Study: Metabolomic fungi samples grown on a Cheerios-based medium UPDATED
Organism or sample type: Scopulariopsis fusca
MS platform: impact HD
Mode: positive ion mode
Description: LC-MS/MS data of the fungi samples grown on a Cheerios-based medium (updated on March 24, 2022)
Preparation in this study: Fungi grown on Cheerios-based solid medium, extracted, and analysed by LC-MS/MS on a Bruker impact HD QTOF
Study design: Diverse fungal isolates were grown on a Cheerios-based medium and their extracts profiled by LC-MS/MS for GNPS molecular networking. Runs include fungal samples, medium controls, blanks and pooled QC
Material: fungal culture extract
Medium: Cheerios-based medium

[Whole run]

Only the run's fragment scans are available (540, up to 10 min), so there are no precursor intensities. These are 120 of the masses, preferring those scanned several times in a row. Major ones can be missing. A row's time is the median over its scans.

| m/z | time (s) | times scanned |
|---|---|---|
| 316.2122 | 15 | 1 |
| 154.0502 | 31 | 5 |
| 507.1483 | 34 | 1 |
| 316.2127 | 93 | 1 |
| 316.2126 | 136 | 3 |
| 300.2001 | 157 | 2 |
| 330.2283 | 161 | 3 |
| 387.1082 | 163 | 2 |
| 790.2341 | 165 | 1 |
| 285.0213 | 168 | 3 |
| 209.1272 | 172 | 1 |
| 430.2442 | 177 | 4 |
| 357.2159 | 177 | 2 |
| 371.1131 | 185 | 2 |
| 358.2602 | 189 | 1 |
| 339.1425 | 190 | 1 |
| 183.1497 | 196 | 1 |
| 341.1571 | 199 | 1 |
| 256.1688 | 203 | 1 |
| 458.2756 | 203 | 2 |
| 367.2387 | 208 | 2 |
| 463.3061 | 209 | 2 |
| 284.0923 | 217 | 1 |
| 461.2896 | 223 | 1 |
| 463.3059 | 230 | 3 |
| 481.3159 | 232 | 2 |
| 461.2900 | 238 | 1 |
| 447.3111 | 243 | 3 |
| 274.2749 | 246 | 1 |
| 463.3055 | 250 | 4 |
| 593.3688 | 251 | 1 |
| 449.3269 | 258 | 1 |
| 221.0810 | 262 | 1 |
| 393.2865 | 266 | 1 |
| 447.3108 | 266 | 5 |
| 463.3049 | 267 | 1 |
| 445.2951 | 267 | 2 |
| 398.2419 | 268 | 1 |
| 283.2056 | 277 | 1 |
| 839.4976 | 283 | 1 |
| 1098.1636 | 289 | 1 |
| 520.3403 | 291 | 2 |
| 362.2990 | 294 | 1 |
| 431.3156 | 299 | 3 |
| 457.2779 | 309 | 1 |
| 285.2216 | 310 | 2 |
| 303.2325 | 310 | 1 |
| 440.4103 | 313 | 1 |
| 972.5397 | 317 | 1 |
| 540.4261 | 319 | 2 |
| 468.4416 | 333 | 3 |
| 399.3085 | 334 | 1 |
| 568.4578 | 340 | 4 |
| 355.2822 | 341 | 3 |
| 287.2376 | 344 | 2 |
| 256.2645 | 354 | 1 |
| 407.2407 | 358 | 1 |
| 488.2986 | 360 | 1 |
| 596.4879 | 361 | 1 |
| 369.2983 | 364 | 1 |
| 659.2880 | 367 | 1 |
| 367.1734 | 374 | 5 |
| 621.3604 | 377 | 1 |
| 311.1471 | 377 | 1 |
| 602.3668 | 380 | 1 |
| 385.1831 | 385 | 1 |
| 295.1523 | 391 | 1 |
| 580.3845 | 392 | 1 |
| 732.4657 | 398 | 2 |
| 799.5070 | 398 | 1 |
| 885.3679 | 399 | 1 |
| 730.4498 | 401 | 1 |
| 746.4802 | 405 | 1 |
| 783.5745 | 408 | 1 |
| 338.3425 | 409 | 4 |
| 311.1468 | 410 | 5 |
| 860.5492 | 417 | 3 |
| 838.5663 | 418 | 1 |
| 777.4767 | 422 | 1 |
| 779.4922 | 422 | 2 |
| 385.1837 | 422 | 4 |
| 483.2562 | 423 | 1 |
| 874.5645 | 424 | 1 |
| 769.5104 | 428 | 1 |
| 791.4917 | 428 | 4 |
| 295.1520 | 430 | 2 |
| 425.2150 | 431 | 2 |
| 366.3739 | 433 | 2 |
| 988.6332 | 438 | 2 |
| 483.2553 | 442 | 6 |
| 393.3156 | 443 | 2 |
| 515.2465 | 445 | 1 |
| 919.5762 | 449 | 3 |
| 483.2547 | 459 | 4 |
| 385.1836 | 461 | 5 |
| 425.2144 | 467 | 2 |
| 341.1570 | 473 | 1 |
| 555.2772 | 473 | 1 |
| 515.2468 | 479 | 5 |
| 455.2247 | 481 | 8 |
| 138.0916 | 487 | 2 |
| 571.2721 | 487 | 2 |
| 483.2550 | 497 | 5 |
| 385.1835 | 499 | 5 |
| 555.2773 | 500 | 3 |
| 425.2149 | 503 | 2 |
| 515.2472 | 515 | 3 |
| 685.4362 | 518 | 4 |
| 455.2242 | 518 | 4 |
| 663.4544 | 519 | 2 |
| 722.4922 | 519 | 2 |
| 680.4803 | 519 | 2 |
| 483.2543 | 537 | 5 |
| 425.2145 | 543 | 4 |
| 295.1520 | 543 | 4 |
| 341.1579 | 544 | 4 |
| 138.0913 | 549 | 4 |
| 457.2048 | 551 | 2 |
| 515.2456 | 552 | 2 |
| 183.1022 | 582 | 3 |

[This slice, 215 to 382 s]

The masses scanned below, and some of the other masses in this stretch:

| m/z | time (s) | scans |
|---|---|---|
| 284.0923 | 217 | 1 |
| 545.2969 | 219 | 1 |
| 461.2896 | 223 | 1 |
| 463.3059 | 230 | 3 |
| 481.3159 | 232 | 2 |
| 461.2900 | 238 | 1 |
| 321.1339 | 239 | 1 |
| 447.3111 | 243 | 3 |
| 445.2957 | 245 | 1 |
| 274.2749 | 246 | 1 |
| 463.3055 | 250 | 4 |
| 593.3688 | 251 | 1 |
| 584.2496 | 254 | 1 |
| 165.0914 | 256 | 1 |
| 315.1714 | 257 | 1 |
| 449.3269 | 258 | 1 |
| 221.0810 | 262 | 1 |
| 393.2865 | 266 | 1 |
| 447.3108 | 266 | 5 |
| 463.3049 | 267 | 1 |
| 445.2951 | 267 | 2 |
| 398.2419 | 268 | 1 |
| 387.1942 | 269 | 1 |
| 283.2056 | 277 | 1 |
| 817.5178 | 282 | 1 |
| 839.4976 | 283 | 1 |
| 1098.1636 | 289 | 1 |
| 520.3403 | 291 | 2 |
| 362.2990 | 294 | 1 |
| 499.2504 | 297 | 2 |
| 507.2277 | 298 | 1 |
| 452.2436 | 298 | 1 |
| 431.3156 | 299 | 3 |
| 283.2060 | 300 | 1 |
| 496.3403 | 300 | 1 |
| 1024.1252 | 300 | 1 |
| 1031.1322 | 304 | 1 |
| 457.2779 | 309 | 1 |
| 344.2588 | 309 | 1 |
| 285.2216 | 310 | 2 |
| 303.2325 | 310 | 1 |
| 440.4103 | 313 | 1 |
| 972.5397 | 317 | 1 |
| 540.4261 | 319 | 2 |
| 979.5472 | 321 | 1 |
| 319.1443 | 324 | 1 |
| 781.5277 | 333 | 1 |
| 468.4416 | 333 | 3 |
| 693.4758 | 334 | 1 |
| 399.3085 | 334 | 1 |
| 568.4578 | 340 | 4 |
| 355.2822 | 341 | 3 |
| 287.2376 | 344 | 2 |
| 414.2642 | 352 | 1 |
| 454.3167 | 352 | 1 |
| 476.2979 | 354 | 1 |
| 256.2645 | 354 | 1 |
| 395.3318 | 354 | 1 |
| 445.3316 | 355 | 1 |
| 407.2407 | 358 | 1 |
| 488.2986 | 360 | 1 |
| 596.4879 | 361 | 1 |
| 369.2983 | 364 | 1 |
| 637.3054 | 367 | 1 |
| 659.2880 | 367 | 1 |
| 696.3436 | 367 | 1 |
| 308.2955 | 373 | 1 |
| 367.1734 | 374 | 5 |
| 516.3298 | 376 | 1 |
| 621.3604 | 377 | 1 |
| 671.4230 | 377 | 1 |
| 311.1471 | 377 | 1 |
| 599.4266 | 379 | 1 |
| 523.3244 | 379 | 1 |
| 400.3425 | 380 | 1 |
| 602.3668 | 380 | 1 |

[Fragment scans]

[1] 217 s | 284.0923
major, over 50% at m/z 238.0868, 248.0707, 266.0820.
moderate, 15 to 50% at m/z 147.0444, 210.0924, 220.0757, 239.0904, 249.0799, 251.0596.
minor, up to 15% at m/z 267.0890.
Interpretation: C16H14NO4+; most likely C16H13NO4 as [M+H]+. No structure assigned.
Assigned peaks:
- m/z 147.0444 C9H7O2+ loss of C7H7NO2
- m/z 210.0924 C14H12NO+ loss of C2H2O3
- m/z 220.0757 C15H10NO+ loss of CH2O2 + H2O
- m/z 238.0868 C15H12NO2+ loss of CH2O2
- m/z 248.0707 C16H10NO2+ loss of 2 H2O
- m/z 249.0799 C16H11NO2+•
- m/z 251.0596 C15H9NO3+•
- m/z 266.0820 C16H12NO3+ loss of H2O
- m/z 267.0890 C16H13NO3+•

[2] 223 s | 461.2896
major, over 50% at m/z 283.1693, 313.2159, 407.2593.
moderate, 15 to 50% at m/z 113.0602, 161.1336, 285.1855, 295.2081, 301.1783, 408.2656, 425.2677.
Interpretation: Ion formula C27H41O6+; adduct and structure open.
Assigned peaks:
- m/z 113.0602 C6H9O2+
- m/z 161.1336 C12H17+
- m/z 283.1693 C19H23O2+ loss of C8H18O4
- m/z 285.1855 C19H25O2+ loss of C8H16O4
- m/z 295.2081 C21H27O+ loss of C6H14O5
- m/z 301.1783 C19H25O3+ loss of C8H16O3
- m/z 313.2159 C21H29O2+ loss of C6H12O4
- m/z 407.2593 C27H35O3+ loss of 3 H2O
- m/z 425.2677 C27H37O4+ loss of 2 H2O

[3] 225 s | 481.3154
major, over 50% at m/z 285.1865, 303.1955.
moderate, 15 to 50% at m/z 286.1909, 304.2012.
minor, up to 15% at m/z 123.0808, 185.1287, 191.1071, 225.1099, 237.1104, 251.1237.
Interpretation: Best ion formula, uncertain: C27H45O7+. This ion alone may not settle the call.

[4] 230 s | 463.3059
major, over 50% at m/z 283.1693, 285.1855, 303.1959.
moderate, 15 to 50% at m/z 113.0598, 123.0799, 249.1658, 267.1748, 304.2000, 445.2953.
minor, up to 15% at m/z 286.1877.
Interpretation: C27H43O6+; most likely C27H42O6 as [M+H]+. No structure assigned.
Assigned peaks:
- m/z 113.0598 C6H9O2+
- m/z 249.1658 C19H21+
- m/z 285.1855 C19H25O2+ loss of C8H18O4
- m/z 303.1959 C19H27O3+ loss of C8H16O3
- m/z 445.2953 C27H41O5+ loss of H2O

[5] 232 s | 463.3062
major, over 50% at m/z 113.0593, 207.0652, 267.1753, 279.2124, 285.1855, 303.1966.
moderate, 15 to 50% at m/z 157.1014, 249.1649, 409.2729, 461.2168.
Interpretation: Best ion formula, uncertain: C27H43O6+.
Assigned peaks:
- m/z 113.0593 C6H9O2+
- m/z 157.1014 C12H13+
- m/z 207.0652 C11H11O4+
- m/z 249.1649 C19H21+
- m/z 285.1855 C19H25O2+ loss of C8H18O4
- m/z 303.1966 C19H27O3+ loss of C8H16O3
- m/z 409.2729 C27H37O3+ loss of 3 H2O

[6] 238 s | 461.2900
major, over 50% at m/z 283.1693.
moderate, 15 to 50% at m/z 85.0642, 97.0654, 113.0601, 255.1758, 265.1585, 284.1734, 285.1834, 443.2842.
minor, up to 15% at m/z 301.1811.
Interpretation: Best ion formula, uncertain: C27H41O6+.
Assigned peaks:
- m/z 85.0642 C5H9O+
- m/z 97.0654 C6H9O+
- m/z 113.0601 C6H9O2+
- m/z 255.1758 C18H23O+
- m/z 283.1693 C19H23O2+ loss of C8H18O4
- m/z 301.1811 C19H25O3+ loss of C8H16O3

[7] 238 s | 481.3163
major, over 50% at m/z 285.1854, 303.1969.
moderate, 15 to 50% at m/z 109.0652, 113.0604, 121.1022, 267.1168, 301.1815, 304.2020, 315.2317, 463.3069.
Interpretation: Best ion formula, uncertain: C27H45O7+. This ion alone may not settle the call.
Assigned peaks:
- m/z 109.0652 C7H9O+
- m/z 113.0604 C6H9O2+
- m/z 121.1022 C9H13+
- m/z 303.1969 C19H27O3+ loss of C8H18O4
- m/z 315.2317 C21H31O2+ loss of C6H14O5
- m/z 463.3069 C27H43O6+ loss of H2O

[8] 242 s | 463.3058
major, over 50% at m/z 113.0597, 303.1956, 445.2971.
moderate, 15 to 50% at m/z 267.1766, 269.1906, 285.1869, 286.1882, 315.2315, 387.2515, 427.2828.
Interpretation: C27H43O6+; most likely C27H42O6 as [M+H]+. No structure assigned.
Assigned peaks:
- m/z 113.0597 C6H9O2+
- m/z 269.1906 C19H25O+ loss of C8H18O5
- m/z 285.1869 C19H25O2+ loss of C8H18O4
- m/z 303.1956 C19H27O3+ loss of C8H16O3
- m/z 315.2315 C21H31O2+ loss of C6H12O4
- m/z 387.2515 C24H35O4+ loss of C3H8O2
- m/z 427.2828 C27H39O4+ loss of 2 H2O
- m/z 445.2971 C27H41O5+ loss of H2O

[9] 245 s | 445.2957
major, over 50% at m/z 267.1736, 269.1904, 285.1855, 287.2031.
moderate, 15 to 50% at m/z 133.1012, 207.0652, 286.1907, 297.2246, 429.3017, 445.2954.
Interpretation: Elutes with scan 8, and together they fit one molecule, C27H42O6, as [M+H]+ there and [M+H-H2O]+ here. So this ion is probably C27H41O5+.
Chance of each structure for C27H40O5 [M+H]+:
- CC1COC2(OC3CC4C5CC(=O)C6CC(O)CCC6(C)C5CCC4(C)C3C2C)C(=O)C1 0.11
- something else 0.89
Assigned peaks:
- m/z 133.1012 C10H13+
- m/z 207.0652 C11H11O4+
- m/z 267.1736 C19H23O+ loss of C8H18O4
- m/z 269.1904 C19H25O+ loss of C8H16O4
- m/z 285.1855 C19H25O2+ loss of C8H16O3
- m/z 287.2031 C19H27O2+ loss of C8H14O3
- m/z 445.2954 C27H41O5+ (precursor)

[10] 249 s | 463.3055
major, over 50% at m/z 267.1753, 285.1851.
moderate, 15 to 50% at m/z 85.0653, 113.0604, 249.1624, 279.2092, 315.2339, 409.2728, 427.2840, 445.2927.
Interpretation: Best ion formula, uncertain: C27H43O6+.
Assigned peaks:
- m/z 85.0653 C5H9O+
- m/z 113.0604 C6H9O2+
- m/z 285.1851 C19H25O2+ loss of C8H18O4
- m/z 315.2339 C21H31O2+ loss of C6H12O4
- m/z 409.2728 C27H37O3+ loss of 3 H2O
- m/z 427.2840 C27H39O4+ loss of 2 H2O
- m/z 445.2927 C27H41O5+ loss of H2O

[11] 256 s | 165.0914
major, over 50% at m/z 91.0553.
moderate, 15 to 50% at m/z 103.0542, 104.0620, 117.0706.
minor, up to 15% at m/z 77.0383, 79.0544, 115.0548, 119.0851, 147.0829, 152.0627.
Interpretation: Ion formula C10H13O2+; adduct and structure open.
Assigned peaks:
- m/z 77.0383 C6H5+ loss of C4H8O2
- m/z 79.0544 C6H7+ loss of C4H6O2
- m/z 91.0553 C7H7+ loss of C3H6O2
- m/z 103.0542 C8H7+ loss of C2H6O2
- m/z 104.0620 C8H8+•
- m/z 115.0548 C9H7+
- m/z 117.0706 C9H9+ loss of CH4O2
- m/z 119.0851 C9H11+ loss of CH2O2

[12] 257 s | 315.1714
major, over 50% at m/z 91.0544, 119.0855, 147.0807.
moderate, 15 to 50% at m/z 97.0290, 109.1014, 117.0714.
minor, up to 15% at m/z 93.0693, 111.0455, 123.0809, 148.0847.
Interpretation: Best ion formula, uncertain: C18H23N2O3+.
Assigned peaks:
- m/z 91.0544 C7H7+
- m/z 93.0693 C7H9+
- m/z 97.0290 C5H5O2+
- m/z 109.1014 C8H13+
- m/z 111.0455 C6H7O2+
- m/z 117.0714 C9H9+ loss of C9H14N2O3
- m/z 119.0855 C9H11+ loss of C9H12N2O3
- m/z 147.0807 C10H11O+ loss of C8H12N2O2

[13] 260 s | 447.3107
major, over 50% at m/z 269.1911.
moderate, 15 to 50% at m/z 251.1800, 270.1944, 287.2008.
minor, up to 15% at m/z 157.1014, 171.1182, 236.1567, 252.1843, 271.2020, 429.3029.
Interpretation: C27H43O5+; most likely C27H42O5 as [M+H]+. No structure assigned. Class: Steroids and steroid derivatives.
Assigned peaks:
- m/z 157.1014 C12H13+
- m/z 171.1182 C13H15+
- m/z 269.1911 C19H25O+ loss of C8H18O4
- m/z 287.2008 C19H27O2+ loss of C8H16O3
- m/z 429.3029 C27H41O4+ loss of H2O

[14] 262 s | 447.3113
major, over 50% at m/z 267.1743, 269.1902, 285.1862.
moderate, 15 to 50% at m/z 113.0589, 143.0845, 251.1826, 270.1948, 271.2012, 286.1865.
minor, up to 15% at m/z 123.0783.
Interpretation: Best ion formula, uncertain: C27H43O5+.
Assigned peaks:
- m/z 113.0589 C6H9O2+
- m/z 269.1902 C19H25O+ loss of C8H18O4
- m/z 285.1862 C19H25O2+ loss of C8H18O3

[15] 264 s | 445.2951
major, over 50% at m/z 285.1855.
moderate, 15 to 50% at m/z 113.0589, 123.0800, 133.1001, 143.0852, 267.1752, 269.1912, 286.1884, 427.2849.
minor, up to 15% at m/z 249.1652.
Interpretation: C27H41O5+; most likely C27H40O5 as [M+H]+. No structure assigned.
Assigned peaks:
- m/z 113.0589 C6H9O2+
- m/z 143.0852 C11H11+
- m/z 267.1752 C19H23O+ loss of C8H18O4
- m/z 269.1912 C19H25O+ loss of C8H16O4
- m/z 285.1855 C19H25O2+ loss of C8H16O3
- m/z 427.2849 C27H39O4+ loss of H2O

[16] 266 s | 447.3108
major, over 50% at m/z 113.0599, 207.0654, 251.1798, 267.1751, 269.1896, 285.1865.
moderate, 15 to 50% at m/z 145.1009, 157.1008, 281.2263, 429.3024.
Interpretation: Best ion formula, uncertain: C27H43O5+.
Chance of each structure for C27H42O5 [M+H]+:
- CC1CCC2(OC1)OC1CC3(O)C4CC=C5CC(O)CC(O)C5(C)C4CCC3(C)C1C2C 0.07
- CC1COC2(OC3C(O)C4C5CC=C6CC(O)CCC6(C)C5CCC4(C)C3C2C)C(O)C1 0.04
- something else 0.89
Assigned peaks:
- m/z 113.0599 C6H9O2+
- m/z 145.1009 C11H13+
- m/z 157.1008 C12H13+
- m/z 207.0654 C11H11O4+
- m/z 269.1896 C19H25O+ loss of C8H18O4
- m/z 281.2263 C21H29+ loss of C6H14O5
- m/z 285.1865 C19H25O2+ loss of C8H18O3
- m/z 429.3024 C27H41O4+ loss of H2O

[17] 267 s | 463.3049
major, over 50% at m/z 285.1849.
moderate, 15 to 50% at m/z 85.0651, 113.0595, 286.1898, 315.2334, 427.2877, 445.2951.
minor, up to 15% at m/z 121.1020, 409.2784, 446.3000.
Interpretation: Ion formula C27H43O6+; adduct and structure open.
Assigned peaks:
- m/z 85.0651 C5H9O+
- m/z 113.0595 C6H9O2+
- m/z 121.1020 C9H13+
- m/z 285.1849 C19H25O2+ loss of C8H18O4
- m/z 315.2334 C21H31O2+ loss of C6H12O4
- m/z 427.2877 C27H39O4+ loss of 2 H2O
- m/z 445.2951 C27H41O5+ loss of H2O

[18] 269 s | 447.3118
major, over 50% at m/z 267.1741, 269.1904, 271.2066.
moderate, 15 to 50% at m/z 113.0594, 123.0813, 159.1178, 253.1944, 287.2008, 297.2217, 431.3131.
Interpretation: Best ion formula, uncertain: C27H43O5+. Class: Steroids and steroid derivatives.
Assigned peaks:
- m/z 113.0594 C6H9O2+
- m/z 159.1178 C12H15+
- m/z 253.1944 C19H25+ loss of C8H18O5
- m/z 269.1904 C19H25O+ loss of C8H18O4
- m/z 271.2066 C19H27O+ loss of C8H16O4
- m/z 287.2008 C19H27O2+ loss of C8H16O3
- m/z 297.2217 C21H29O+ loss of C6H14O4

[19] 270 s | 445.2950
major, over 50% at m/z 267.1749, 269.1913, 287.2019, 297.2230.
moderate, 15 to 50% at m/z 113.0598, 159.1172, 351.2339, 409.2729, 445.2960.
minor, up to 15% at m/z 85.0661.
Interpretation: Ion formula C27H41O5+; adduct and structure open.
Assigned peaks:
- m/z 85.0661 C5H9O+
- m/z 113.0598 C6H9O2+
- m/z 159.1172 C12H15+
- m/z 267.1749 C19H23O+ loss of C8H18O4
- m/z 269.1913 C19H25O+ loss of C8H16O4
- m/z 287.2019 C19H27O2+ loss of C8H14O3
- m/z 297.2230 C21H29O+ loss of C6H12O4
- m/z 351.2339 C24H31O2+
- m/z 409.2729 C27H37O3+ loss of 2 H2O
- m/z 445.2960 C27H41O5+ (precursor)

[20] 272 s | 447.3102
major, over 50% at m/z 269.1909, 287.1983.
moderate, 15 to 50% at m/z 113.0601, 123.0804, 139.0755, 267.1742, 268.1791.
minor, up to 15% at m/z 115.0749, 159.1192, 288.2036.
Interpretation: Ion formula C27H43O5+; adduct and structure open.
Chance of each structure for C27H42O5 [M+H]+:
- Cepagenin, CC1COC2(CC1O)OC1CC3C4CC=C5CC(O)CC(O)C5(C)C4CCC3(C)C1C2C 0.05
- CC1C2C(CC3C4CC=C5CC(O)CC(O)C5(C)C4CCC32C)OC12CCC(C)(O)CO2 0.04
- 27-Hydroxyruscogenin, CC1C2C(CC3C4CC=C5CC(O)CC(O)C5(C)C4CCC32C)OC12CCC(CO)CO2 0.03
- something else 0.88
Assigned peaks:
- m/z 113.0601 C6H9O2+
- m/z 115.0749 C6H11O2+
- m/z 139.0755 C8H11O2+
- m/z 269.1909 C19H25O+ loss of C8H18O4

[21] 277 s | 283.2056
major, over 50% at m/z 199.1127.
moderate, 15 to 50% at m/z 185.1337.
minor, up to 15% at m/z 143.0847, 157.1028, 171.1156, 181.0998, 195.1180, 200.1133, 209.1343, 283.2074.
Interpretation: Ion formula C20H27O+; adduct and structure open.
Assigned peaks:
- m/z 143.0847 C11H11+ loss of C9H16O
- m/z 157.1028 C12H13+ loss of C8H14O
- m/z 185.1337 C14H17+ loss of C6H10O
- m/z 195.1180 C15H15+ loss of C5H12O
- m/z 199.1127 C14H15O+ loss of C6H12
- m/z 209.1343 C16H17+ loss of C4H10O
- m/z 283.2074 C20H27O+ (precursor)

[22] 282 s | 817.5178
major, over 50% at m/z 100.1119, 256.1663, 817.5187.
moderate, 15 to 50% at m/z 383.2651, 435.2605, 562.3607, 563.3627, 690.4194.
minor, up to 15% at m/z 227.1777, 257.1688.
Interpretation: Best ion formula, uncertain: C41H69N8O9+.
Assigned peaks:
- m/z 100.1119 C6H14N+
- m/z 227.1777 C12H23N2O2+
- m/z 256.1663 C12H22N3O3+
- m/z 817.5187 C41H69N8O9+ (precursor)

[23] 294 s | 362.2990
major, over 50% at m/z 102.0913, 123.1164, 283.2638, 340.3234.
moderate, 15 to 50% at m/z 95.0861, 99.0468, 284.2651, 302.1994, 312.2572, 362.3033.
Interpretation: Small ions: 95.0861 C7H11+.

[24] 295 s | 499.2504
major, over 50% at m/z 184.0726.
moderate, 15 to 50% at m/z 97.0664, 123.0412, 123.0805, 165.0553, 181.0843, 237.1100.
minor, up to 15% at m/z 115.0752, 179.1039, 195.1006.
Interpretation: No confident match or formula.

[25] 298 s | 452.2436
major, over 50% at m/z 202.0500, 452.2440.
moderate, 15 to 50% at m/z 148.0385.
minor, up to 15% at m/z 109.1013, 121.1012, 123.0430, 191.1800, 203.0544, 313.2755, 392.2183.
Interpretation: Tentatively GERI-BP001, CC(=O)OC1CCC2(C)C3Cc4c(cc(-c5cccnc5)oc4=O)OC3(C)CCC2C1(C)C (C27H33NO5, [M+H]+).
Chance of each structure for C27H33NO5 [M+H]+:
- GERI-BP001, CC(=O)OC1CCC2(C)C3Cc4c(cc(-c5cccnc5)oc4=O)OC3(C)CCC2C1(C)C 0.60
- COC(=O)C1CCC2(C)C3Cc4c(cc(-c5cccnc5)oc4=O)OC3(C)CCC2C1(C)C 0.04
- something else 0.36
Assigned peaks:
- m/z 109.1013 C8H13+
- m/z 121.1012 C9H13+
- m/z 148.0385 C8H6NO2+
- m/z 191.1800 C14H23+
- m/z 202.0500 C11H8NO3+
- m/z 452.2440 C27H34NO5+ (precursor)

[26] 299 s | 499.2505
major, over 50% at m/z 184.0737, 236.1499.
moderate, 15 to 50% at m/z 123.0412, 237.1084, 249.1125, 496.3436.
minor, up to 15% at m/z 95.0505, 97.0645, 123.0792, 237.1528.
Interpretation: Small ions: 95.0505 C6H7O+.

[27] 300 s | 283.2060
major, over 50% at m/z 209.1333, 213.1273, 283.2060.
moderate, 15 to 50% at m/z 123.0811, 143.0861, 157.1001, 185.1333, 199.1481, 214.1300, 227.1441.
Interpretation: Ion formula C20H27O+; adduct and structure open.
Assigned peaks:
- m/z 143.0861 C11H11+ loss of C9H16O
- m/z 185.1333 C14H17+ loss of C6H10O
- m/z 199.1481 C15H19+ loss of C5H8O
- m/z 209.1333 C16H17+ loss of C4H10O
- m/z 213.1273 C15H17O+ loss of C5H10
- m/z 227.1441 C16H19O+ loss of C4H8
- m/z 283.2060 C20H27O+ (precursor)

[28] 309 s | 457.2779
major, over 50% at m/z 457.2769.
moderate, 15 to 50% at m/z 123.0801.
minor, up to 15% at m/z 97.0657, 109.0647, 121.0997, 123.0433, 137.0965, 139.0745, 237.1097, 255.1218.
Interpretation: Best ion formula, uncertain: C24H41O8+. This spectrum alone may not be enough to confirm it.
Assigned peaks:
- m/z 97.0657 C6H9O+
- m/z 109.0647 C7H9O+
- m/z 137.0965 C9H13O+
- m/z 139.0745 C8H11O2+
- m/z 255.1218 C13H19O5+
- m/z 457.2769 C24H41O8+ (precursor)

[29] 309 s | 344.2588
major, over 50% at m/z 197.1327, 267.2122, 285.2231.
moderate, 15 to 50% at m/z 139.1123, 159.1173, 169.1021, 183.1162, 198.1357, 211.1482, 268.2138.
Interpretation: Best ion formula, uncertain: C22H34NO2+.
Assigned peaks:
- m/z 139.1123 C9H15O+
- m/z 159.1173 C12H15+ loss of C10H19NO2
- m/z 169.1021 C13H13+ loss of C9H21NO2
- m/z 183.1162 C14H15+ loss of C8H19NO2
- m/z 197.1327 C15H17+ loss of C7H17NO2
- m/z 211.1482 C16H19+ loss of C6H15NO2
- m/z 267.2122 C20H27+ loss of C2H7NO2
- m/z 285.2231 C20H29O+ loss of C2H5NO

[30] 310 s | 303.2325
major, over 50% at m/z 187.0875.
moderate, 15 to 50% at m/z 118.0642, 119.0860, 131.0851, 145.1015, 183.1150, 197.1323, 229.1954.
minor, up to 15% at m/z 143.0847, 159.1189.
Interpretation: Ion formula C20H31O2+; adduct and structure open. Some main peaks are unassigned, so the spectrum may be mixed.

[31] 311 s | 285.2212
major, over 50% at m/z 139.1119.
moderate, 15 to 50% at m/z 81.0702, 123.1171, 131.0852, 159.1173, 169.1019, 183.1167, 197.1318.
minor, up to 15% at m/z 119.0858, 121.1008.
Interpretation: Ion formula C20H29O+; adduct and structure open.
Assigned peaks:
- m/z 81.0702 C6H9+
- m/z 119.0858 C9H11+ loss of C11H18O
- m/z 121.1008 C9H13+ loss of C11H16O
- m/z 123.1171 C9H15+ loss of C11H14O
- m/z 131.0852 C10H11+ loss of C10H18O
- m/z 139.1119 C9H15O+ loss of C11H14
- m/z 159.1173 C12H15+ loss of C8H14O
- m/z 169.1019 C13H13+ loss of C7H16O
- m/z 183.1167 C14H15+ loss of C6H14O
- m/z 197.1318 C15H17+ loss of C5H12O

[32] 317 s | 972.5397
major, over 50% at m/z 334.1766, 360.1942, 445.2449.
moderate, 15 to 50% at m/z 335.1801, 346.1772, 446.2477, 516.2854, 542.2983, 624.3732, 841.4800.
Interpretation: Not annotated.

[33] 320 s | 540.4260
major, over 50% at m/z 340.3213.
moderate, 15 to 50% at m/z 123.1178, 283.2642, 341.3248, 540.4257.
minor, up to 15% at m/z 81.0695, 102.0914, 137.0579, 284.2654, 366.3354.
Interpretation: C31H58NO6+; most likely C31H57NO6 as [M+H]+. No structure assigned.
Chance of each structure for C31H57NO6 [M+H]+:
- CCCCCCCCCCCCCCCC(=O)OCCN1C(C)(C)CC(OC(=O)CCC(=O)O)CC1(C)C (in silico) 0.23
- something else 0.77
Assigned peaks:
- m/z 102.0914 C5H12NO+
- m/z 123.1178 C9H15+
- m/z 283.2642 C18H35O2+
- m/z 340.3213 C21H42NO2+
- m/z 366.3354 C23H44NO2+ loss of C8H14O4
- m/z 540.4257 C31H58NO6+ (precursor)

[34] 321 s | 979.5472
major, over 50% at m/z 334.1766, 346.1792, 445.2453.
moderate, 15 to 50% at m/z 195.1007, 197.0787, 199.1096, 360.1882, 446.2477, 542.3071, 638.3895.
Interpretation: Not annotated.

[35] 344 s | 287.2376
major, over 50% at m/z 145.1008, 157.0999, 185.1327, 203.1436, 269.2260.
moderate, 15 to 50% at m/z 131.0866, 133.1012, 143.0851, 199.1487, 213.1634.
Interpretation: Ion formula C20H31O+; adduct and structure open.
Assigned peaks:
- m/z 131.0866 C10H11+ loss of C10H20O
- m/z 133.1012 C10H13+ loss of C10H18O
- m/z 143.0851 C11H11+ loss of C9H20O
- m/z 145.1008 C11H13+ loss of C9H18O
- m/z 185.1327 C14H17+ loss of C6H14O
- m/z 199.1487 C15H19+ loss of C5H12O
- m/z 203.1436 C14H19O+ loss of C6H12
- m/z 213.1634 C16H21+ loss of C4H10O
- m/z 269.2260 C20H29+ loss of H2O

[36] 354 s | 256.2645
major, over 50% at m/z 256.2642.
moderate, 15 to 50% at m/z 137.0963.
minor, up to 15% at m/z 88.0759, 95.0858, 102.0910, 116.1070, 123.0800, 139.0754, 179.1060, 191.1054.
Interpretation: Ion formula C16H34NO+; adduct and structure open. This scan alone may not settle the call.

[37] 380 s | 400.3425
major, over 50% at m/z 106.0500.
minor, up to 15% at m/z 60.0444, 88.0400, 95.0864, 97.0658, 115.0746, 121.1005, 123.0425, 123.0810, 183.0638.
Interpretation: Ion formula C23H46NO4+; adduct and structure open.
Assigned peaks:
- m/z 60.0444 C2H6NO+
- m/z 88.0400 C3H6NO2+
- m/z 95.0864 C7H11+
- m/z 97.0658 C6H9O+
- m/z 106.0500 C3H8NO3+
- m/z 115.0746 C6H11O2+
- m/z 121.1005 C9H13+

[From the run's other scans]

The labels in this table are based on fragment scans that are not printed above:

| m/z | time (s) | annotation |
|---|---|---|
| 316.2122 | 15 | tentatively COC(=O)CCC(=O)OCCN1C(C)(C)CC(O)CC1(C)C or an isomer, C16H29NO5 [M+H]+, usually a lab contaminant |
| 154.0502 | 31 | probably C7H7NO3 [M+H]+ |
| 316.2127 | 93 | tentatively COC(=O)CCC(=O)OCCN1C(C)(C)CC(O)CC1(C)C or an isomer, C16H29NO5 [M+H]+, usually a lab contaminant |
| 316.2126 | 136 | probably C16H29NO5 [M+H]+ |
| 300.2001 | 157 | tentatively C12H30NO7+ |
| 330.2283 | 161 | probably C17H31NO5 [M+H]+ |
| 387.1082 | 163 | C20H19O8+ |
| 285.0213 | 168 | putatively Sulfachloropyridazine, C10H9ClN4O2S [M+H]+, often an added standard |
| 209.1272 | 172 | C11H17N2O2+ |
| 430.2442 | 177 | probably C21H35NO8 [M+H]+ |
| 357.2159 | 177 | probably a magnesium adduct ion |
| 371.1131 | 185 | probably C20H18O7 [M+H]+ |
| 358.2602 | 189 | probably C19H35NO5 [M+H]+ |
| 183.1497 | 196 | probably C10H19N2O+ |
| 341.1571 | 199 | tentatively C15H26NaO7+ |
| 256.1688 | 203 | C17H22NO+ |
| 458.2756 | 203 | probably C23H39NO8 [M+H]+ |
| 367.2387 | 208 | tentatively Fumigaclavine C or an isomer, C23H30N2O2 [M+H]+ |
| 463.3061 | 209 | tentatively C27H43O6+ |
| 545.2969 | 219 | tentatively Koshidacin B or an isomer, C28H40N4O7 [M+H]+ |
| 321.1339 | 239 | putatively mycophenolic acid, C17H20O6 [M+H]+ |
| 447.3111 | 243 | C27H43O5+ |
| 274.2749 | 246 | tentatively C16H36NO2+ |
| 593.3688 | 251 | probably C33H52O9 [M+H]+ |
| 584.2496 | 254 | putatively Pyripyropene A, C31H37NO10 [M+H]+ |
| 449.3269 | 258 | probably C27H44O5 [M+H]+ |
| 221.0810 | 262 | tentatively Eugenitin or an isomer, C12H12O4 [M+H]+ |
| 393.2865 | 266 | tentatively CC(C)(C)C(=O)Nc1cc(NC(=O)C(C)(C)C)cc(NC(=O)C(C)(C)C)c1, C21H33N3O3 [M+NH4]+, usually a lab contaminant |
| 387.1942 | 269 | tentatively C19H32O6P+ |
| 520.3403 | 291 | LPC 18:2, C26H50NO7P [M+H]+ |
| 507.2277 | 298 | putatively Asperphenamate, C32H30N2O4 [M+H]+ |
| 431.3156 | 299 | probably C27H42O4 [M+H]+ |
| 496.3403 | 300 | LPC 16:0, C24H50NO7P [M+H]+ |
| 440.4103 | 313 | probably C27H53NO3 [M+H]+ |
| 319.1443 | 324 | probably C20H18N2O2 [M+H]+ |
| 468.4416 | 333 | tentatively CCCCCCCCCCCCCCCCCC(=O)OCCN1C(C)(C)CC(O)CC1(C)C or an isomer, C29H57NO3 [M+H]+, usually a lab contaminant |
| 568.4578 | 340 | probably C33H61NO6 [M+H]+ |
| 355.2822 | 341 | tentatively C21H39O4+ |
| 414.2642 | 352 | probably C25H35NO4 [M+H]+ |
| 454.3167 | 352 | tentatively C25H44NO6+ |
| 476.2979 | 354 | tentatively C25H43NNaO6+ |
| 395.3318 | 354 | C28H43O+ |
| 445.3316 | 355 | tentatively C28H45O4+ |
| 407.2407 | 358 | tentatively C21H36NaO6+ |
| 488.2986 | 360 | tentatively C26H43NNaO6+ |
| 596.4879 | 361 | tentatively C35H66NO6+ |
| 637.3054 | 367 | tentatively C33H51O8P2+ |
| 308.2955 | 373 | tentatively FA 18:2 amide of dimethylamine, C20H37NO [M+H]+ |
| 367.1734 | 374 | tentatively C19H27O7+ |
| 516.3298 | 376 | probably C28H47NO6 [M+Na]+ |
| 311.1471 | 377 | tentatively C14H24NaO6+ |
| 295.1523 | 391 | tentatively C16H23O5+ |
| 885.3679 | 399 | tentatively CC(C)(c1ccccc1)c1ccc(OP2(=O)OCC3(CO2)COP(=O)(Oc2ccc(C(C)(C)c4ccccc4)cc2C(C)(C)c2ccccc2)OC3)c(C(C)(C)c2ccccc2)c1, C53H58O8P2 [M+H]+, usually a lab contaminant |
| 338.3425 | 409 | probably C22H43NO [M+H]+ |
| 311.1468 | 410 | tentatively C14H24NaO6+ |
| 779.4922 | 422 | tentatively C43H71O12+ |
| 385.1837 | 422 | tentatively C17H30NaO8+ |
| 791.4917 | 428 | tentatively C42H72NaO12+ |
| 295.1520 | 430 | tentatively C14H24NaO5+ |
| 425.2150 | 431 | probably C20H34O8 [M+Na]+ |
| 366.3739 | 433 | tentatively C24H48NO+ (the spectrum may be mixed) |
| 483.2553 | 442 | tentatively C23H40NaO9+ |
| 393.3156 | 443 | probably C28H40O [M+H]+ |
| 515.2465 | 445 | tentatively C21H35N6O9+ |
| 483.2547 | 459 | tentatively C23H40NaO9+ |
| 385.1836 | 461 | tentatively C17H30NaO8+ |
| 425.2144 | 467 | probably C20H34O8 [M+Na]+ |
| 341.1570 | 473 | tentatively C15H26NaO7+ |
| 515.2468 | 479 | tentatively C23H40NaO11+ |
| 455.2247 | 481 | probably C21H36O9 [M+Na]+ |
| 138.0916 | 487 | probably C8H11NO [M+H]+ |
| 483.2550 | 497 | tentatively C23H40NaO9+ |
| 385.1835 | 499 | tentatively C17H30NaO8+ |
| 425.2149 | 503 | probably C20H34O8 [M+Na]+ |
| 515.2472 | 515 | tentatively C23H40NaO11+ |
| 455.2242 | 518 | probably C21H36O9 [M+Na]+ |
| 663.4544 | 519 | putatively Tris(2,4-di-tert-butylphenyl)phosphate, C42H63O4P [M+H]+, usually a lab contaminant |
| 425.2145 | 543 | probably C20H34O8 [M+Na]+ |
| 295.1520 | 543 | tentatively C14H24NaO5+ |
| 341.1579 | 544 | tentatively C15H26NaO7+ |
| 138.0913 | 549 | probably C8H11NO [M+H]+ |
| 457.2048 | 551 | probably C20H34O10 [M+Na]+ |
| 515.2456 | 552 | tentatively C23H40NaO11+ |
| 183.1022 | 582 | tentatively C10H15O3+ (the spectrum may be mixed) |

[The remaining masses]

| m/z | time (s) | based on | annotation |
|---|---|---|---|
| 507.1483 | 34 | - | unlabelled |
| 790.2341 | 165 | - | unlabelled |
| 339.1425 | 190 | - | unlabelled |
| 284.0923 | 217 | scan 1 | probably C16H13NO4 [M+H]+ |
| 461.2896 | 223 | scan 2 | C27H41O6+ |
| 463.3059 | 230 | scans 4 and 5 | probably C27H42O6 [M+H]+ |
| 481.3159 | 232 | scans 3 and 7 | tentatively C27H45O7+ |
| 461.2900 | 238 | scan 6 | tentatively C27H41O6+ |
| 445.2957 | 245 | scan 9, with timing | probably [M+H-H2O]+ of the molecule that gives 463.3055 (C27H42O6) |
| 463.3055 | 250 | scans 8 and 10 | probably C27H42O6 [M+H]+ |
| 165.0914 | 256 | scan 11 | C10H13O2+ |
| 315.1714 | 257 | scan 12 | tentatively C18H23N2O3+ |
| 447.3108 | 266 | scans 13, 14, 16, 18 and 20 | probably C27H42O5 [M+H]+ |
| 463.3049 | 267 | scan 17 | C27H43O6+ |
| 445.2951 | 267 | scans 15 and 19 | probably C27H40O5 [M+H]+ |
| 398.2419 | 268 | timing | probably [M+Na]+ of the molecule that gives 393.2865 (C21H33N3O3), usually a lab contaminant |
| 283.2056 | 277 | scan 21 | C20H27O+ |
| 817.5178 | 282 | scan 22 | tentatively C41H69N8O9+ |
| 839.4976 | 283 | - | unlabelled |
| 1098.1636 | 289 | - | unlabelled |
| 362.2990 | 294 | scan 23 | unlabelled |
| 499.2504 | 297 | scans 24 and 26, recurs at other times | unlabelled (perhaps background, or a peak's tail) |
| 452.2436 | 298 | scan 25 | tentatively GERI-BP001, C27H33NO5 [M+H]+ |
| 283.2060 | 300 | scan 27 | C20H27O+ |
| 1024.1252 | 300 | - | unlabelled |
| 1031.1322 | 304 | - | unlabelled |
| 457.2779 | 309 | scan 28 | tentatively C24H41O8+ |
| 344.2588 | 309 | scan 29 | tentatively C22H34NO2+ |
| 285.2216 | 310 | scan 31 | C20H29O+ |
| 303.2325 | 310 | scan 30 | probably C20H31O2+ (the spectrum may be mixed) |
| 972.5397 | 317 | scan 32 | unlabelled |
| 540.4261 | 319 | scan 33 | probably C31H57NO6 [M+H]+ |
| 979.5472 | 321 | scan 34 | unlabelled |
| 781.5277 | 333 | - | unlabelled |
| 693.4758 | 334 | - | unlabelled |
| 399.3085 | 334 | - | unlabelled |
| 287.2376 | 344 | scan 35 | C20H31O+ |
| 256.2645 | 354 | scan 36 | probably C16H34NO+ |
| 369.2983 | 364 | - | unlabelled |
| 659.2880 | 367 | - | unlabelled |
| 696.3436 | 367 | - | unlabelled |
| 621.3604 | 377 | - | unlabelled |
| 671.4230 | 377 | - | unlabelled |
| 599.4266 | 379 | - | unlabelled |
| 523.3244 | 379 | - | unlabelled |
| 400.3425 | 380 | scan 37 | C23H46NO4+ |
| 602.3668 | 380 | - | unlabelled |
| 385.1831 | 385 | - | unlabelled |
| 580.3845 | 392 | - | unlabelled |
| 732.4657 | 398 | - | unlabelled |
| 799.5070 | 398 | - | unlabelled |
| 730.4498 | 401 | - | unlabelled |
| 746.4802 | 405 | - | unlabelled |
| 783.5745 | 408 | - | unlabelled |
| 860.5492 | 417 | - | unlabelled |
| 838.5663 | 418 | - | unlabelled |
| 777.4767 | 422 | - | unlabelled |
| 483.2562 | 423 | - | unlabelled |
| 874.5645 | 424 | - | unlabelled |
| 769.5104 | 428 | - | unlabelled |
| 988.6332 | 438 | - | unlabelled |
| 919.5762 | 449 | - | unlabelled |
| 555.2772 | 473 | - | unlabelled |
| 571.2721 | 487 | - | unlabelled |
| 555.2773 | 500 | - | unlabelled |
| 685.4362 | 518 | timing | probably [M+Na]+ of the molecule that gives 663.4544 (putatively Tris(2,4-di-tert-butylphenyl)phosphate), usually a lab contaminant |
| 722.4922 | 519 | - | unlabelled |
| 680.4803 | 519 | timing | probably [M+NH4]+ of the molecule that gives 663.4544 (putatively Tris(2,4-di-tert-butylphenyl)phosphate), usually a lab contaminant |
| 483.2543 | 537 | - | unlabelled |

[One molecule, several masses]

- At 250 s, 2 masses probably come from one molecule, C27H42O6: 463.3055 [M+H]+ and 445.2957 [M+H-H2O]+.
- At 266 s, 2 masses probably come from one molecule, tentatively CC(C)(C)C(=O)Nc1cc(NC(=O)C(C)(C)C)cc(NC(=O)C(C)(C)C)c1 (C21H33N3O3), usually a lab contaminant: 393.2865 [M+NH4]+ and 398.2419 [M+Na]+.
- At 519 s, 3 masses probably come from one molecule, putatively Tris(2,4-di-tert-butylphenyl)phosphate (C42H63O4P), usually a lab contaminant: 663.4544 [M+H]+, 685.4362 [M+Na]+ and 680.4803 [M+NH4]+.